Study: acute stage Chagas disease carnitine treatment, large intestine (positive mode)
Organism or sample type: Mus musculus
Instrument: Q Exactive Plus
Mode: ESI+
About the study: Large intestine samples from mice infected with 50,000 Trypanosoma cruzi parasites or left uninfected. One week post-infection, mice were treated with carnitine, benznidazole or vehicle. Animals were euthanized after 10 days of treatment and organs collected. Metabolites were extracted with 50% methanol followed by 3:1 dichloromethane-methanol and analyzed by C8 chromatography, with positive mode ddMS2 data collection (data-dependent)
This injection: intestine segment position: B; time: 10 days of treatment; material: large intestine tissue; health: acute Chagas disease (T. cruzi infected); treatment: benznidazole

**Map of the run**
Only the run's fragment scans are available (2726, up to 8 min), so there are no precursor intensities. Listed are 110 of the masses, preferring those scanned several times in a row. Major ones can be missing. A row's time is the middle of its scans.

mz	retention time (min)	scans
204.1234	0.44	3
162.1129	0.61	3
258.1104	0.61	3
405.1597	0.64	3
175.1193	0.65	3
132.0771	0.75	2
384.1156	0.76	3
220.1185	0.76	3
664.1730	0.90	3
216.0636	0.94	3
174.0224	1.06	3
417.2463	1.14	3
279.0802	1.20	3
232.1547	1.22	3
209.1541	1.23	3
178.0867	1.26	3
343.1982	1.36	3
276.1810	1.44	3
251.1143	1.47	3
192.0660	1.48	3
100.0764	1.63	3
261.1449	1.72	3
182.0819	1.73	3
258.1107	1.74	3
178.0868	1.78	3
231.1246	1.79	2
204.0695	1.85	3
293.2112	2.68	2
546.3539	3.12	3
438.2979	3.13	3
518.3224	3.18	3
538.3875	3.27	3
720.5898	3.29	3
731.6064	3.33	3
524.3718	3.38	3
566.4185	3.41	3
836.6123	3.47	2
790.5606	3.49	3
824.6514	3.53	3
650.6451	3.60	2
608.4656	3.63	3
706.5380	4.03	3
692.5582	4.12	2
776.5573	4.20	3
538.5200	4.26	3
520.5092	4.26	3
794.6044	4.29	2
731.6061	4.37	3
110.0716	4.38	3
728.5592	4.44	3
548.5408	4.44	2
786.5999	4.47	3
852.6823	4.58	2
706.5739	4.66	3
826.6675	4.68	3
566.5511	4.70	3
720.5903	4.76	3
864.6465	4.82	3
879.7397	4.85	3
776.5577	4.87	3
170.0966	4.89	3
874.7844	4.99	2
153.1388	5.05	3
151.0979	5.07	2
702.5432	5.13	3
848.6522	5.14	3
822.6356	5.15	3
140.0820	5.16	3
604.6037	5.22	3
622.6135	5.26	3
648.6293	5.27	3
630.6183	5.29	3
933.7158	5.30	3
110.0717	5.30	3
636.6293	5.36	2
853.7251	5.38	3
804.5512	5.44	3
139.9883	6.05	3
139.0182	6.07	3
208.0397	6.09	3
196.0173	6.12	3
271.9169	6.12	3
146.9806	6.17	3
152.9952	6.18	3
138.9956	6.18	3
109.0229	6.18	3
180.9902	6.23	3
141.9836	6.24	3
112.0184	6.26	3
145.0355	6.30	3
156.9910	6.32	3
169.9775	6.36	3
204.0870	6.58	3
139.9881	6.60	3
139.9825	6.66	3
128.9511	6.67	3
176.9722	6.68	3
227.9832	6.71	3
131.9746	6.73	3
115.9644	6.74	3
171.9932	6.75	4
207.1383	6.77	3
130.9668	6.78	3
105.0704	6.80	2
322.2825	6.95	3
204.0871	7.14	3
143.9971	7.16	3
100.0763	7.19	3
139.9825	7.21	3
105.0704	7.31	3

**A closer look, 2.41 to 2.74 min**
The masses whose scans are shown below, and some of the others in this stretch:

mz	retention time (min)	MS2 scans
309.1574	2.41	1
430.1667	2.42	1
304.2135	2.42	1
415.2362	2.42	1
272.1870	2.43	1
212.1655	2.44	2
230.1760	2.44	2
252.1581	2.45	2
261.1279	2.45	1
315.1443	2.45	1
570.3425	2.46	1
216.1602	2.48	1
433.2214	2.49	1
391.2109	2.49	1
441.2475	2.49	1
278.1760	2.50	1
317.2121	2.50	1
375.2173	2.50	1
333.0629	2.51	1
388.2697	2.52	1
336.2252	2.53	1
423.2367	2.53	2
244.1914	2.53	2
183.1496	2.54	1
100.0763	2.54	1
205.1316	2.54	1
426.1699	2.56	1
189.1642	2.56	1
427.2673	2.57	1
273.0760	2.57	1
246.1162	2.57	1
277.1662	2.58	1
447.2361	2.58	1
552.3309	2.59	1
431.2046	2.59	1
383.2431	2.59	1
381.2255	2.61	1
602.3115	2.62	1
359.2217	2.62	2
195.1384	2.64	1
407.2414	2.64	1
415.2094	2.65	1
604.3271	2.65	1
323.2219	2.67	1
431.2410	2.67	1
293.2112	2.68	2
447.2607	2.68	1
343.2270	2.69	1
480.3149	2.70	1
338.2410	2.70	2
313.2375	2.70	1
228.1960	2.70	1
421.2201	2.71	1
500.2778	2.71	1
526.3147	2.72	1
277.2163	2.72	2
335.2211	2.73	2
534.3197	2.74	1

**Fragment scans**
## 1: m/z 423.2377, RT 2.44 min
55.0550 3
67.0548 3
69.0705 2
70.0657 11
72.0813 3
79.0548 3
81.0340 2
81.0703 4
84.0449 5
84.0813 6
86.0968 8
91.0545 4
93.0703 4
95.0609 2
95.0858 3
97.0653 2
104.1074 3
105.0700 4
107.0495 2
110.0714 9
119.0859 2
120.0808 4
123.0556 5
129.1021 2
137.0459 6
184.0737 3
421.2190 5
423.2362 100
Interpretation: Small ions: 123.0556 C6H7N2O+, 120.0808 C8H10N+, 119.0859 C9H11+, 110.0714 C5H8N3+, 107.0495 C7H7O+, 105.0700 C8H9+, 104.1074 C5H14NO+, 97.0653 C6H9O+, 95.0858 C7H11+, 95.0609 C5H7N2+, 93.0703 C7H9+, 91.0545 C7H7+, 86.0968 C5H12N+, 84.0813 C5H10N+, 84.0449 C4H6NO+, 81.0703 C6H9+, 81.0340 C5H5O+, 79.0548 C6H7+, 72.0813 C4H10N+, 70.0657 C4H8N+, 69.0705 C5H9+, 67.0548 C5H7+, 55.0550 C4H7+. No confident formula. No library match.

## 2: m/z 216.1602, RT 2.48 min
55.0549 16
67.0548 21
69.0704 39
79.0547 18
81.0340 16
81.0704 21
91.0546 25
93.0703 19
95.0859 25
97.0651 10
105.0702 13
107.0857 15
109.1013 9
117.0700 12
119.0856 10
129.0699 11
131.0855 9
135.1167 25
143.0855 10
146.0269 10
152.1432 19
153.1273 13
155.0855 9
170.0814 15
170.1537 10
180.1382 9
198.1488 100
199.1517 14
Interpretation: The ion is C11H22NO3+. (p = 0.92).
Fragment ions:
- 55.0549 = C4H7+ loss of C7H15NO3
- 67.0548 = C5H7+ loss of C6H15NO3
- 69.0704 = C5H9+ loss of C6H13NO3
- 79.0547 = C6H7+
- 81.0340 = C5H5O+
- 81.0704 = C6H9+ loss of C5H13NO3
- 91.0546 = C7H7+
- 93.0703 = C7H9+
- 95.0859 = C7H11+ loss of C4H11NO3
- 97.0651 = C6H9O+ loss of C5H13NO2
- 105.0702 = C8H9+
- 107.0857 = C8H11+
- 109.1013 = C8H13+ loss of C3H9NO3
- 117.0700 = C9H9+
- 119.0856 = C9H11+
- 131.0855 = C10H11+
- 135.1167 = C10H15+
- 152.1432 = C10H18N+ loss of CH2O2 + H2O
- 153.1273 = C10H17O+ loss of CH5NO2
- 170.1537 = C10H20NO+ loss of CH2O2
- 180.1382 = C11H18NO+ loss of 2 H2O
- 198.1488 = C11H20NO2+ loss of H2O

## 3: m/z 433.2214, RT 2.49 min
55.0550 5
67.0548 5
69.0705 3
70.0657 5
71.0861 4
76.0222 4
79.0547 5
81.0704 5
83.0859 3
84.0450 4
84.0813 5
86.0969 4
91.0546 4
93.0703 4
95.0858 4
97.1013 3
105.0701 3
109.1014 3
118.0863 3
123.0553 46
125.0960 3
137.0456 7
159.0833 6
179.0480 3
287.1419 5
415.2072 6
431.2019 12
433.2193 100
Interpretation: Small ions: 118.0863 C5H12NO2+, 109.1014 C8H13+, 105.0701 C8H9+, 97.1013 C7H13+, 95.0858 C7H11+, 93.0703 C7H9+, 91.0546 C7H7+, 86.0969 C5H12N+, 84.0813 C5H10N+, 84.0450 C4H6NO+, 83.0859 C6H11+, 81.0704 C6H9+, 79.0547 C6H7+, 71.0861 C5H11+, 70.0657 C4H8N+, 69.0705 C5H9+, 67.0548 C5H7+, 55.0550 C4H7+. No confident formula. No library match.

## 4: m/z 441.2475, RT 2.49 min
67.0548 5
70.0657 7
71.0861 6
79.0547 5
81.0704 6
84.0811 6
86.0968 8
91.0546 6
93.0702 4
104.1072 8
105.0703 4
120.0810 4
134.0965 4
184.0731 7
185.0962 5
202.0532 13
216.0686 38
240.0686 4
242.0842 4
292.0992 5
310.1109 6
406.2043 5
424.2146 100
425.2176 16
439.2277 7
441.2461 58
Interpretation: Small ions: 104.1072 C5H14NO+, 91.0546 C7H7+, 86.0968 C5H12N+, 84.0811 C5H10N+, 81.0704 C6H9+, 79.0547 C6H7+, 71.0861 C5H11+, 70.0657 C4H8N+. No confident formula. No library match.

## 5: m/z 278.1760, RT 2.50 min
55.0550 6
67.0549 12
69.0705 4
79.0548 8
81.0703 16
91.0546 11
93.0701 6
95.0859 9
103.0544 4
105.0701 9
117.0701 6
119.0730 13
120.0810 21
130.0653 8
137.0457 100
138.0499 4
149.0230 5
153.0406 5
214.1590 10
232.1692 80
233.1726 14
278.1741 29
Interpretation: Likely formula C16H23NO3 ([M+H]+, ion C16H24NO3+). (p = 0.91).
Fragment ions:
- 55.0550 = C4H7+
- 67.0549 = C5H7+
- 69.0705 = C5H9+
- 79.0548 = C6H7+ loss of C10H17NO3
- 81.0703 = C6H9+ loss of C10H15NO3
- 91.0546 = C7H7+ loss of C9H17NO3
- 93.0701 = C7H9+ loss of C9H15NO3
- 95.0859 = C7H11+ loss of C9H13NO3
- 103.0544 = C8H7+ loss of C8H17NO3
- 105.0701 = C8H9+ loss of C8H15NO3
- 117.0701 = C9H9+ loss of C7H15NO3
- 119.0730 = C8H9N+•
- 120.0810 = C8H10N+ loss of C8H14O3
- 130.0653 = C9H8N+ loss of C7H16O3
- 149.0230 = C8H5O3+ loss of C8H19N
- 214.1590 = C15H20N+ loss of CH2O2 + H2O
- 232.1692 = C15H22NO+ loss of CH2O2
- 278.1741 = C16H24NO3+ (precursor)

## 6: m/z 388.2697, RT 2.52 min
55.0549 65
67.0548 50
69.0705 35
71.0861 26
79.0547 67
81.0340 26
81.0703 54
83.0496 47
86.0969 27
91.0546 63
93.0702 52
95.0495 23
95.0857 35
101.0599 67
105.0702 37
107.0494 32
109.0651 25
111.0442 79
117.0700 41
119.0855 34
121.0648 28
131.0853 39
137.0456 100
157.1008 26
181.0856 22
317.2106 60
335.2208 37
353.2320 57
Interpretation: The ion is C20H38NO6+. (p = 1.00). Likely class: Fatty Acyls.
Fragment ions:
- 55.0549 = C4H7+
- 67.0548 = C5H7+
- 69.0705 = C5H9+
- 71.0861 = C5H11+
- 79.0547 = C6H7+
- 81.0340 = C5H5O+
- 81.0703 = C6H9+
- 83.0496 = C5H7O+
- 91.0546 = C7H7+
- 93.0702 = C7H9+
- 95.0495 = C6H7O+
- 95.0857 = C7H11+
- 101.0599 = C5H9O2+
- 105.0702 = C8H9+
- 107.0494 = C7H7O+
- 109.0651 = C7H9O+
- 111.0442 = C6H7O2+
- 117.0700 = C9H9+
- 119.0855 = C9H11+
- 121.0648 = C8H9O+
- 131.0853 = C10H11+
- 137.0456 = C4H9O5+
- 157.1008 = C12H13+
- 181.0856 = C10H13O3+
- 317.2106 = C20H29O3+
- 353.2320 = C20H33O5+ loss of H2O + NH3

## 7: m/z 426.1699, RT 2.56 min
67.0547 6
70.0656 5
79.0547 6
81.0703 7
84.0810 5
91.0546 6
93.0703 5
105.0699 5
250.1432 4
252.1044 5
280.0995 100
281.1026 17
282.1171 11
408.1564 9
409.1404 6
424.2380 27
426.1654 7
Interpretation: Ion formula probably C19H28N3O6S+. (p = 0.52).
Fragment ions:
- 67.0547 = C5H7+
- 70.0656 = C4H8N+
- 79.0547 = C6H7+
- 81.0703 = C6H9+
- 84.0810 = C5H10N+
- 91.0546 = C7H7+
- 93.0703 = C7H9+
- 105.0699 = C8H9+
- 250.1432 = C14H20NO3+ loss of C5H8N2O3S
- 280.0995 = C14H18NO3S+ loss of C5H10N2O3
- 282.1171 = C14H20NO3S+ loss of C5H8N2O3
- 426.1654 = C19H28N3O6S+ (precursor)

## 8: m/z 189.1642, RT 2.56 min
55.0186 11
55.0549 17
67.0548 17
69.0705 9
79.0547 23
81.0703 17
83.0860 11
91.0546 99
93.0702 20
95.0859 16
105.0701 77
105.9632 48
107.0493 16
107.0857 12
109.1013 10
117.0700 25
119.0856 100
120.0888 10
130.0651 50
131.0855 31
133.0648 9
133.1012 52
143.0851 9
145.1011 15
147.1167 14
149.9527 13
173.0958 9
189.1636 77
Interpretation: The ion is C14H21+. (p = 1.00).
Fragment ions:
- 55.0549 = C4H7+ loss of C10H14
- 67.0548 = C5H7+ loss of C9H14
- 69.0705 = C5H9+ loss of C9H12
- 79.0547 = C6H7+ loss of C8H14
- 81.0703 = C6H9+ loss of C8H12
- 83.0860 = C6H11+ loss of C8H10
- 91.0546 = C7H7+ loss of C7H14
- 93.0702 = C7H9+ loss of C7H12
- 95.0859 = C7H11+ loss of C7H10
- 105.0701 = C8H9+ loss of C6H12
- 107.0857 = C8H11+ loss of C6H10
- 109.1013 = C8H13+ loss of C6H8
- 117.0700 = C9H9+ loss of C5H12
- 119.0856 = C9H11+ loss of C5H10
- 131.0855 = C10H11+ loss of C4H10
- 133.1012 = C10H13+ loss of C4H8
- 145.1011 = C11H13+ loss of C3H8
- 147.1167 = C11H15+ loss of C3H6
- 189.1636 = C14H21+ (precursor)

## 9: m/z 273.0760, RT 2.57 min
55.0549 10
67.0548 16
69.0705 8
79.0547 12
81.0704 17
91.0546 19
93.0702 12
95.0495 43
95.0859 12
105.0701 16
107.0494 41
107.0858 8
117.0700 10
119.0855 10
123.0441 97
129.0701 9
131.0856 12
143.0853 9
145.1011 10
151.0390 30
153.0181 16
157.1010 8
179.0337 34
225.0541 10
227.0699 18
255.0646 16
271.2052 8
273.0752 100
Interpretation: Likely formula C15H12O5 ([M+H]+, ion C15H13O5+). A better scan would help confirm this. (p = 0.88).
Fragment ions:
- 55.0549 = C4H7+
- 67.0548 = C5H7+
- 79.0547 = C6H7+ loss of C9H6O5
- 91.0546 = C7H7+ loss of C8H6O5
- 93.0702 = C7H9+ loss of C8H4O5
- 95.0495 = C6H7O+ loss of C9H6O4
- 105.0701 = C8H9+ loss of C7H4O5
- 107.0494 = C7H7O+ loss of C8H6O4
- 117.0700 = C9H9+ loss of C6H4O5
- 123.0441 = C7H7O2+ loss of C8H6O3
- 129.0701 = C10H9+ loss of C5H4O5
- 143.0853 = C11H11+ loss of C4H2O5
- 151.0390 = C8H7O3+ loss of C7H6O2
- 153.0181 = C7H5O4+ loss of C8H8O
- 157.1010 = C12H13+ loss of C3O5
- 179.0337 = C9H7O4+ loss of C6H6O
- 225.0541 = C14H9O3+ loss of CH4O2
- 227.0699 = C14H11O3+ loss of CH2O2
- 255.0646 = C15H11O4+ loss of H2O
- 273.0752 = C15H13O5+ (precursor)
Ranked candidates for C15H12O5 [M+H]+:
- naringenin, O=C1CC(c2ccc(O)cc2)Oc2cc(O)cc(O)c21 (18%)
- BIDD:ER0071, O=C1c2c(O)cc(O)cc2OCC1c1ccc(O)cc1 (10%)
- Naringenin chalcone, O=C(C=Cc1ccc(O)cc1)c1c(O)cc(O)cc1O (9%)
- other (63%)

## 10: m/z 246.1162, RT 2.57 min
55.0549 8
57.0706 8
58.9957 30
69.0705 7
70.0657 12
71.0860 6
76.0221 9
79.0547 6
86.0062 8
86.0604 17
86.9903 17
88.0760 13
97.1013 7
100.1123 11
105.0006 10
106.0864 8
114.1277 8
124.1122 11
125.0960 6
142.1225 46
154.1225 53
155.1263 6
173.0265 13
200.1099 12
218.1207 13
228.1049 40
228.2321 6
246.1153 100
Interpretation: The ion is C11H20NO3S+. (p = 0.98). Likely class: Carboxylic acids and derivatives.
Fragment ions:
- 55.0549 = C4H7+ loss of C7H13NO3S
- 57.0706 = C4H9+ loss of C7H11NO3S
- 58.9957 = C2H3S+ loss of C9H17NO3
- 69.0705 = C5H9+ loss of C6H11NO3S
- 70.0657 = C4H8N+ loss of C7H12O3S
- 71.0860 = C5H11+ loss of C6H9NO3S
- 76.0221 = C2H6NS+ loss of C9H14O3
- 79.0547 = C6H7+ loss of C5H13NO3S
- 86.0062 = C3H4NS+ loss of C8H16O3
- 86.0604 = C4H8NO+ loss of C7H12O2S
- 86.9903 = C3H3OS+ loss of C8H17NO2
- 88.0760 = C4H10NO+ loss of C7H10O2S
- 97.1013 = C7H13+ loss of C4H7NO3S
- 100.1123 = C6H14N+ loss of C5H6O3S
- 105.0006 = C3H5O2S+ loss of C8H15NO
- 106.0864 = C4H12NO2+ loss of C7H8OS
- 114.1277 = C7H16N+ loss of C4H4O3S
- 124.1122 = C8H14N+ loss of C3H6O3S
- 125.0960 = C8H13O+ loss of C3H7NO2S
- 142.1225 = C8H16NO+ loss of C3H4O2S
- 154.1225 = C9H16NO+ loss of C2H4O2S
- 173.0265 = C7H9O3S+ loss of C4H11N
- 200.1099 = C10H18NOS+ loss of CH2O2
- 218.1207 = C10H20NO2S+ loss of CO
- 228.1049 = C11H18NO2S+ loss of H2O
- 246.1153 = C11H20NO3S+ (precursor)

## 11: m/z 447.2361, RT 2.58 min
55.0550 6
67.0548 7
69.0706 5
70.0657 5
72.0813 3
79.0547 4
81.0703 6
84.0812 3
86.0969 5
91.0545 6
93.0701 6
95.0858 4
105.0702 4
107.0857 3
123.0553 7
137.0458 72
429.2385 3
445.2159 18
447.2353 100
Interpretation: Small ions: 105.0702 C8H9+, 95.0858 C7H11+, 93.0701 C7H9+, 91.0545 C7H7+, 86.0969 C5H12N+, 81.0703 C6H9+, 79.0547 C6H7+, 70.0657 C4H8N+, 69.0706 C5H9+, 67.0548 C5H7+, 55.0550 C4H7+. No confident formula. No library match.

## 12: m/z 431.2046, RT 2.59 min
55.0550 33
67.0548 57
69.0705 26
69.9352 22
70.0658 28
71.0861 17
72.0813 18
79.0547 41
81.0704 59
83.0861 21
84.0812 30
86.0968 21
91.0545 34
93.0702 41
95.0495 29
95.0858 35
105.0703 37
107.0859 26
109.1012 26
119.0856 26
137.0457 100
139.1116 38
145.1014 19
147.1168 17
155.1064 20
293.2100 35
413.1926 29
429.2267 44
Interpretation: Small ions: 147.1168 C11H15+, 145.1014 C11H13+, 119.0856 C9H11+, 109.1012 C8H13+, 107.0859 C8H11+, 105.0703 C8H9+, 95.0858 C7H11+, 95.0495 C6H7O+, 93.0702 C7H9+, 91.0545 C7H7+, 86.0968 C5H12N+, 84.0812 C5H10N+, 83.0861 C6H11+, 81.0704 C6H9+, 79.0547 C6H7+, 72.0813 C4H10N+, 71.0861 C5H11+, 70.0658 C4H8N+, 69.0705 C5H9+, 67.0548 C5H7+, 55.0550 C4H7+. No confident formula. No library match.

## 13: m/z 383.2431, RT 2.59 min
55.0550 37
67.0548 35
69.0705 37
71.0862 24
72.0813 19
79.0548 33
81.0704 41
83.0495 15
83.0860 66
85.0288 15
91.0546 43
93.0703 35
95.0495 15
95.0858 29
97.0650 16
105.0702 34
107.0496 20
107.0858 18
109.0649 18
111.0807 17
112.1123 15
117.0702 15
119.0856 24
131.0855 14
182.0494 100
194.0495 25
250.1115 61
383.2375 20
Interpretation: Small ions: 131.0855 C10H11+, 119.0856 C9H11+, 117.0702 C9H9+, 112.1123 C7H14N+, 111.0807 C7H11O+, 109.0649 C7H9O+, 107.0858 C8H11+, 107.0496 C7H7O+, 105.0702 C8H9+, 97.0650 C6H9O+, 95.0858 C7H11+, 95.0495 C6H7O+, 93.0703 C7H9+, 91.0546 C7H7+, 85.0288 C4H5O2+, 83.0860 C6H11+, 83.0495 C5H7O+, 81.0704 C6H9+, 79.0548 C6H7+, 72.0813 C4H10N+, 71.0862 C5H11+, 69.0705 C5H9+, 67.0548 C5H7+, 55.0550 C4H7+. No confident formula. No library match.

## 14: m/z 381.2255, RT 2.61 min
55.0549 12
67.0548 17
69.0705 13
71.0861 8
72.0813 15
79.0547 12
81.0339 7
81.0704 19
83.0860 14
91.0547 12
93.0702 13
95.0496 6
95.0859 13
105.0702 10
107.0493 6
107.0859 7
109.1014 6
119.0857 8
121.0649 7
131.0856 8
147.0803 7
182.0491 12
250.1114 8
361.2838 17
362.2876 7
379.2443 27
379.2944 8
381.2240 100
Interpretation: Small ions: 131.0856 C10H11+, 119.0857 C9H11+, 109.1014 C8H13+, 107.0859 C8H11+, 105.0702 C8H9+, 95.0859 C7H11+, 95.0496 C6H7O+, 93.0702 C7H9+, 91.0547 C7H7+, 83.0860 C6H11+, 81.0704 C6H9+, 81.0339 C5H5O+, 79.0547 C6H7+, 72.0813 C4H10N+, 71.0861 C5H11+, 69.0705 C5H9+, 67.0548 C5H7+, 55.0549 C4H7+. No confident formula. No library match.

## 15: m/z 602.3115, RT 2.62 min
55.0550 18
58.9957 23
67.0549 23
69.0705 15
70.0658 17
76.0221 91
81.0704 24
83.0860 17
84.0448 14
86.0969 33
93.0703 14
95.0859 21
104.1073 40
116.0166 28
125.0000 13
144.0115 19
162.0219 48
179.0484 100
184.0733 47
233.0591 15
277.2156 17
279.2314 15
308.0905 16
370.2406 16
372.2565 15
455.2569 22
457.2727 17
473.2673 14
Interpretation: Small ions: 104.1073 C5H14NO+, 95.0859 C7H11+, 93.0703 C7H9+, 86.0969 C5H12N+, 84.0448 C4H6NO+, 83.0860 C6H11+, 81.0704 C6H9+, 70.0658 C4H8N+, 69.0705 C5H9+, 67.0549 C5H7+, 55.0550 C4H7+. No confident formula. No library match.

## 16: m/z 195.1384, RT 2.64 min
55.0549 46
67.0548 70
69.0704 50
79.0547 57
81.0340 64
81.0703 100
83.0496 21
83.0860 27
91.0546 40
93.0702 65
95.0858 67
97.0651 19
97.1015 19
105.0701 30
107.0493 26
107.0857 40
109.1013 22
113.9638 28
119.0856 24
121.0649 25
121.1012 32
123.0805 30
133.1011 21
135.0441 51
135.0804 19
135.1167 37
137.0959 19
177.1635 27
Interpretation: The ion is C12H19O2+. (p = 1.00).
Fragment ions:
- 55.0549 = C4H7+ loss of C8H12O2
- 67.0548 = C5H7+ loss of C7H12O2
- 69.0704 = C5H9+ loss of C7H10O2
- 79.0547 = C6H7+ loss of C6H12O2
- 81.0340 = C5H5O+ loss of C7H14O
- 81.0703 = C6H9+ loss of C6H10O2
- 83.0496 = C5H7O+ loss of C7H12O
- 83.0860 = C6H11+ loss of C6H8O2
- 91.0546 = C7H7+ loss of C5H12O2
- 93.0702 = C7H9+ loss of C5H10O2
- 95.0858 = C7H11+ loss of C5H8O2
- 97.0651 = C6H9O+ loss of C6H10O
- 97.1015 = C7H13+ loss of C5H6O2
- 105.0701 = C8H9+ loss of C4H10O2
- 107.0493 = C7H7O+ loss of C5H12O
- 107.0857 = C8H11+ loss of C4H8O2
- 109.1013 = C8H13+ loss of C4H6O2
- 119.0856 = C9H11+ loss of C3H8O2
- 121.0649 = C8H9O+ loss of C4H10O
- 121.1012 = C9H13+ loss of C3H6O2
- 123.0805 = C8H11O+ loss of C4H8O
- 133.1011 = C10H13+ loss of C2H6O2
- 135.0804 = C9H11O+ loss of C3H8O
- 135.1167 = C10H15+ loss of C2H4O2
- 137.0959 = C9H13O+ loss of C3H6O

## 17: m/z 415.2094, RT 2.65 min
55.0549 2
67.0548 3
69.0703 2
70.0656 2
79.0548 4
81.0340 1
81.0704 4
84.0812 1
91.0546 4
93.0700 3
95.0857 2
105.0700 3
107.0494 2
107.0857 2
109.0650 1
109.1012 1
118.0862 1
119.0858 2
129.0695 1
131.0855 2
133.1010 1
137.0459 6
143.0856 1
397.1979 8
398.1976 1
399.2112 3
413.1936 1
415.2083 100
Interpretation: Small ions: 143.0856 C11H11+, 133.1010 C10H13+, 131.0855 C10H11+, 129.0695 C10H9+, 119.0858 C9H11+, 118.0862 C5H12NO2+, 109.1012 C8H13+, 109.0650 C7H9O+, 107.0857 C8H11+, 107.0494 C7H7O+, 105.0700 C8H9+, 95.0857 C7H11+, 93.0700 C7H9+, 91.0546 C7H7+, 84.0812 C5H10N+, 81.0704 C6H9+, 81.0340 C5H5O+, 79.0548 C6H7+, 70.0656 C4H8N+, 69.0703 C5H9+, 67.0548 C5H7+, 55.0549 C4H7+. No confident formula. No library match.

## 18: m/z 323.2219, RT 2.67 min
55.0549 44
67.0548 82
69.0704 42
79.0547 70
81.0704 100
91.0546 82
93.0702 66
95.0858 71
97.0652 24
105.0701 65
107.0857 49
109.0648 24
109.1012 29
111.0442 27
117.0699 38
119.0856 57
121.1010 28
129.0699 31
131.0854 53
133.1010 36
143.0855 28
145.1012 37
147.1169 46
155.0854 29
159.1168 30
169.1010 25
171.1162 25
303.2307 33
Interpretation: The ion is C19H31O4+. (p = 0.99).
Fragment ions:
- 55.0549 = C4H7+
- 67.0548 = C5H7+
- 69.0704 = C5H9+
- 79.0547 = C6H7+
- 81.0704 = C6H9+
- 91.0546 = C7H7+
- 93.0702 = C7H9+
- 95.0858 = C7H11+
- 97.0652 = C6H9O+
- 105.0701 = C8H9+
- 107.0857 = C8H11+
- 109.0648 = C7H9O+
- 109.1012 = C8H13+
- 111.0442 = C6H7O2+
- 117.0699 = C9H9+
- 119.0856 = C9H11+
- 121.1010 = C9H13+
- 129.0699 = C10H9+
- 131.0854 = C10H11+ loss of C9H20O4
- 133.1010 = C10H13+ loss of C9H18O4
- 143.0855 = C11H11+
- 145.1012 = C11H13+ loss of C8H18O4
- 147.1169 = C11H15+ loss of C8H16O4
- 155.0854 = C12H11+
- 159.1168 = C12H15+ loss of C7H16O4
- 169.1010 = C13H13+
Ranked candidates for C19H30O4 [M+H]+:
- COC(=O)CCCCC(O)C=CC=CC=CC(O)C1CCCC1 (6%)
- other (94%)

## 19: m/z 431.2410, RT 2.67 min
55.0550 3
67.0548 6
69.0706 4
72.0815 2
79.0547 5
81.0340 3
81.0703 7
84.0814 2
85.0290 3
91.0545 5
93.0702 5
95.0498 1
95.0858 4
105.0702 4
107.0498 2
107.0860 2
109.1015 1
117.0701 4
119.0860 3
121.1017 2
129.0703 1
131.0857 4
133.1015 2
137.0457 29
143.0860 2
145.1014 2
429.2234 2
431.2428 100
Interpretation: The ion is C23H36NaO6+. This ion alone may not settle the call. (p = 0.96).
Fragment ions:
- 55.0550 = C4H7+
- 67.0548 = C5H7+
- 69.0706 = C5H9+
- 79.0547 = C6H7+
- 81.0340 = C5H5O+
- 81.0703 = C6H9+
- 85.0290 = C4H5O2+
- 91.0545 = C7H7+
- 93.0702 = C7H9+
- 95.0498 = C6H7O+
- 95.0858 = C7H11+
- 105.0702 = C8H9+
- 107.0498 = C7H7O+
- 107.0860 = C8H11+
- 109.1015 = C8H13+
- 117.0701 = C9H9+
- 119.0860 = C9H11+
- 121.1017 = C9H13+
- 129.0703 = C10H9+
- 131.0857 = C10H11+
- 133.1015 = C10H13+
- 137.0457 = C4H9O5+
- 143.0860 = C11H11+
- 145.1014 = C11H13+
- 431.2428 = C23H36NaO6+ (precursor)

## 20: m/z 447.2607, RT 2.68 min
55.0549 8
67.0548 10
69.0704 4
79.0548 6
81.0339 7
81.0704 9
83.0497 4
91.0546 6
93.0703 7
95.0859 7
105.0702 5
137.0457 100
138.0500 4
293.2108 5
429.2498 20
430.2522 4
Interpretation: Precursor loses H2O to 429.2498. Tentative formulas, best first: C23H35N4O5+ 0.63; C23H43O4S2+ 0.08. If right, neutral C23H34N4O5, [M+H]+. Assuming C23H35N4O5+: assigned ions: 429.2498 C23H33N4O4+, 105.0702 C8H9+, 95.0859 C7H11+, 93.0703 C7H9+, 91.0546 C7H7+, 83.0497 C5H7O+, 81.0704 C6H9+, 81.0339 C5H5O+, 79.0548 C6H7+, 69.0704 C5H9+, 67.0548 C5H7+, 55.0549 C4H7+. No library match.

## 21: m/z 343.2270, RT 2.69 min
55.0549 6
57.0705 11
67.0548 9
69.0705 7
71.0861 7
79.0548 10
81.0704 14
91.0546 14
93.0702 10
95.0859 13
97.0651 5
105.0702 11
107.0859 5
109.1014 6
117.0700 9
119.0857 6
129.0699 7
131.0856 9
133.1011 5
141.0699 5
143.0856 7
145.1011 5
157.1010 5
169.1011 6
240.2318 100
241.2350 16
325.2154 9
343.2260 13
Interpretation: The ion is C22H31O3+. Some main peaks are unassigned, so the spectrum may be mixed.

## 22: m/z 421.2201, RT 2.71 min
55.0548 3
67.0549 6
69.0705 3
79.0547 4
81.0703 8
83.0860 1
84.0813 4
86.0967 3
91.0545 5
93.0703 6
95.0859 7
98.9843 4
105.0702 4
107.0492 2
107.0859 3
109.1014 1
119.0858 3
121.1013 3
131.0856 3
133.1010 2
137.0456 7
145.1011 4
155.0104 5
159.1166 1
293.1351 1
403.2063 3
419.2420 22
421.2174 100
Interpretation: Small ions: 159.1166 C12H15+, 145.1011 C11H13+, 133.1010 C10H13+, 131.0856 C10H11+, 121.1013 C9H13+, 119.0858 C9H11+, 109.1014 C8H13+, 107.0859 C8H11+, 105.0702 C8H9+, 95.0859 C7H11+, 93.0703 C7H9+, 91.0545 C7H7+, 86.0967 C5H12N+, 84.0813 C5H10N+, 83.0860 C6H11+, 81.0703 C6H9+, 79.0547 C6H7+, 69.0705 C5H9+, 67.0549 C5H7+, 55.0548 C4H7+. No confident formula. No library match.

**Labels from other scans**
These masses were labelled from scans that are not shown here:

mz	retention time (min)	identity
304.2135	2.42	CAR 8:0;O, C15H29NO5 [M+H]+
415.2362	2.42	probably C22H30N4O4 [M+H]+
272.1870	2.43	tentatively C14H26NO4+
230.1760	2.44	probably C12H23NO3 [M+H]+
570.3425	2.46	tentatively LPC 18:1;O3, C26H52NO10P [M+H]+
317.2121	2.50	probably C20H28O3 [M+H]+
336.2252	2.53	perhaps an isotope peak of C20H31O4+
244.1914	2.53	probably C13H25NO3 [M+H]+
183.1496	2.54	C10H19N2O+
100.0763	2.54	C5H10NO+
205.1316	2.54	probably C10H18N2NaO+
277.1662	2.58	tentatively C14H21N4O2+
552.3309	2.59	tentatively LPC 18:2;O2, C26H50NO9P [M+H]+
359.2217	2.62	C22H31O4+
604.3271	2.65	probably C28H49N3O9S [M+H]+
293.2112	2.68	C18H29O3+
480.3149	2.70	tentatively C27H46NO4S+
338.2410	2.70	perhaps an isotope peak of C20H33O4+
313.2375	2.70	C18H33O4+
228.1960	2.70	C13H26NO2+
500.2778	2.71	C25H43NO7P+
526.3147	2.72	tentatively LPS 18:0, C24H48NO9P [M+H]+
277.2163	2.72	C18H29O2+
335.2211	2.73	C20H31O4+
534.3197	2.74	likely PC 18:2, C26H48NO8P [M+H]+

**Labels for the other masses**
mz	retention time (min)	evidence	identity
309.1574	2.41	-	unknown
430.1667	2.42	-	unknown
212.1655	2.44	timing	probably [M+H-H2O]+ of the molecule that gives 230.1760 (C12H23NO3)
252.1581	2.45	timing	probably [M+Na]+ of the molecule that gives 230.1760 (C12H23NO3)
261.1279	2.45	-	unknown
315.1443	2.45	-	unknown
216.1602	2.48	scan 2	C11H22NO3+
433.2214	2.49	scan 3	unknown
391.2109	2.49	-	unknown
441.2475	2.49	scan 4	unknown
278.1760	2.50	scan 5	probably C16H23NO3 [M+H]+
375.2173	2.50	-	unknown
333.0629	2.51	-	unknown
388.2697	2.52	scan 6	C20H38NO6+
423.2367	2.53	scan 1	unknown
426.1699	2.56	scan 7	tentatively C19H28N3O6S+
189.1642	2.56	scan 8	C14H21+
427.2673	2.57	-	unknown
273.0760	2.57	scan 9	probably C15H12O5 [M+H]+
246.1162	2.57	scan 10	C11H20NO3S+
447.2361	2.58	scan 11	unknown
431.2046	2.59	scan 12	unknown
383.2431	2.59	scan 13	unknown
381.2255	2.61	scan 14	unknown
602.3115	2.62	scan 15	unknown
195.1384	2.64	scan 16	C12H19O2+
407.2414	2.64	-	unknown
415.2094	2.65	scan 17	unknown
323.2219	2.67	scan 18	C19H31O4+
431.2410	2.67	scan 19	probably C23H36NaO6+
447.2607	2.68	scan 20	unknown
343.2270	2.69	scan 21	probably C22H31O3+ (the spectrum may be mixed)
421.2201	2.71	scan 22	unknown

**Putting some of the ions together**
- At 2.44 min, 3 masses probably come from one molecule, C12H23NO3: 230.1760 [M+H]+, 252.1581 [M+Na]+ and 212.1655 [M+H-H2O]+.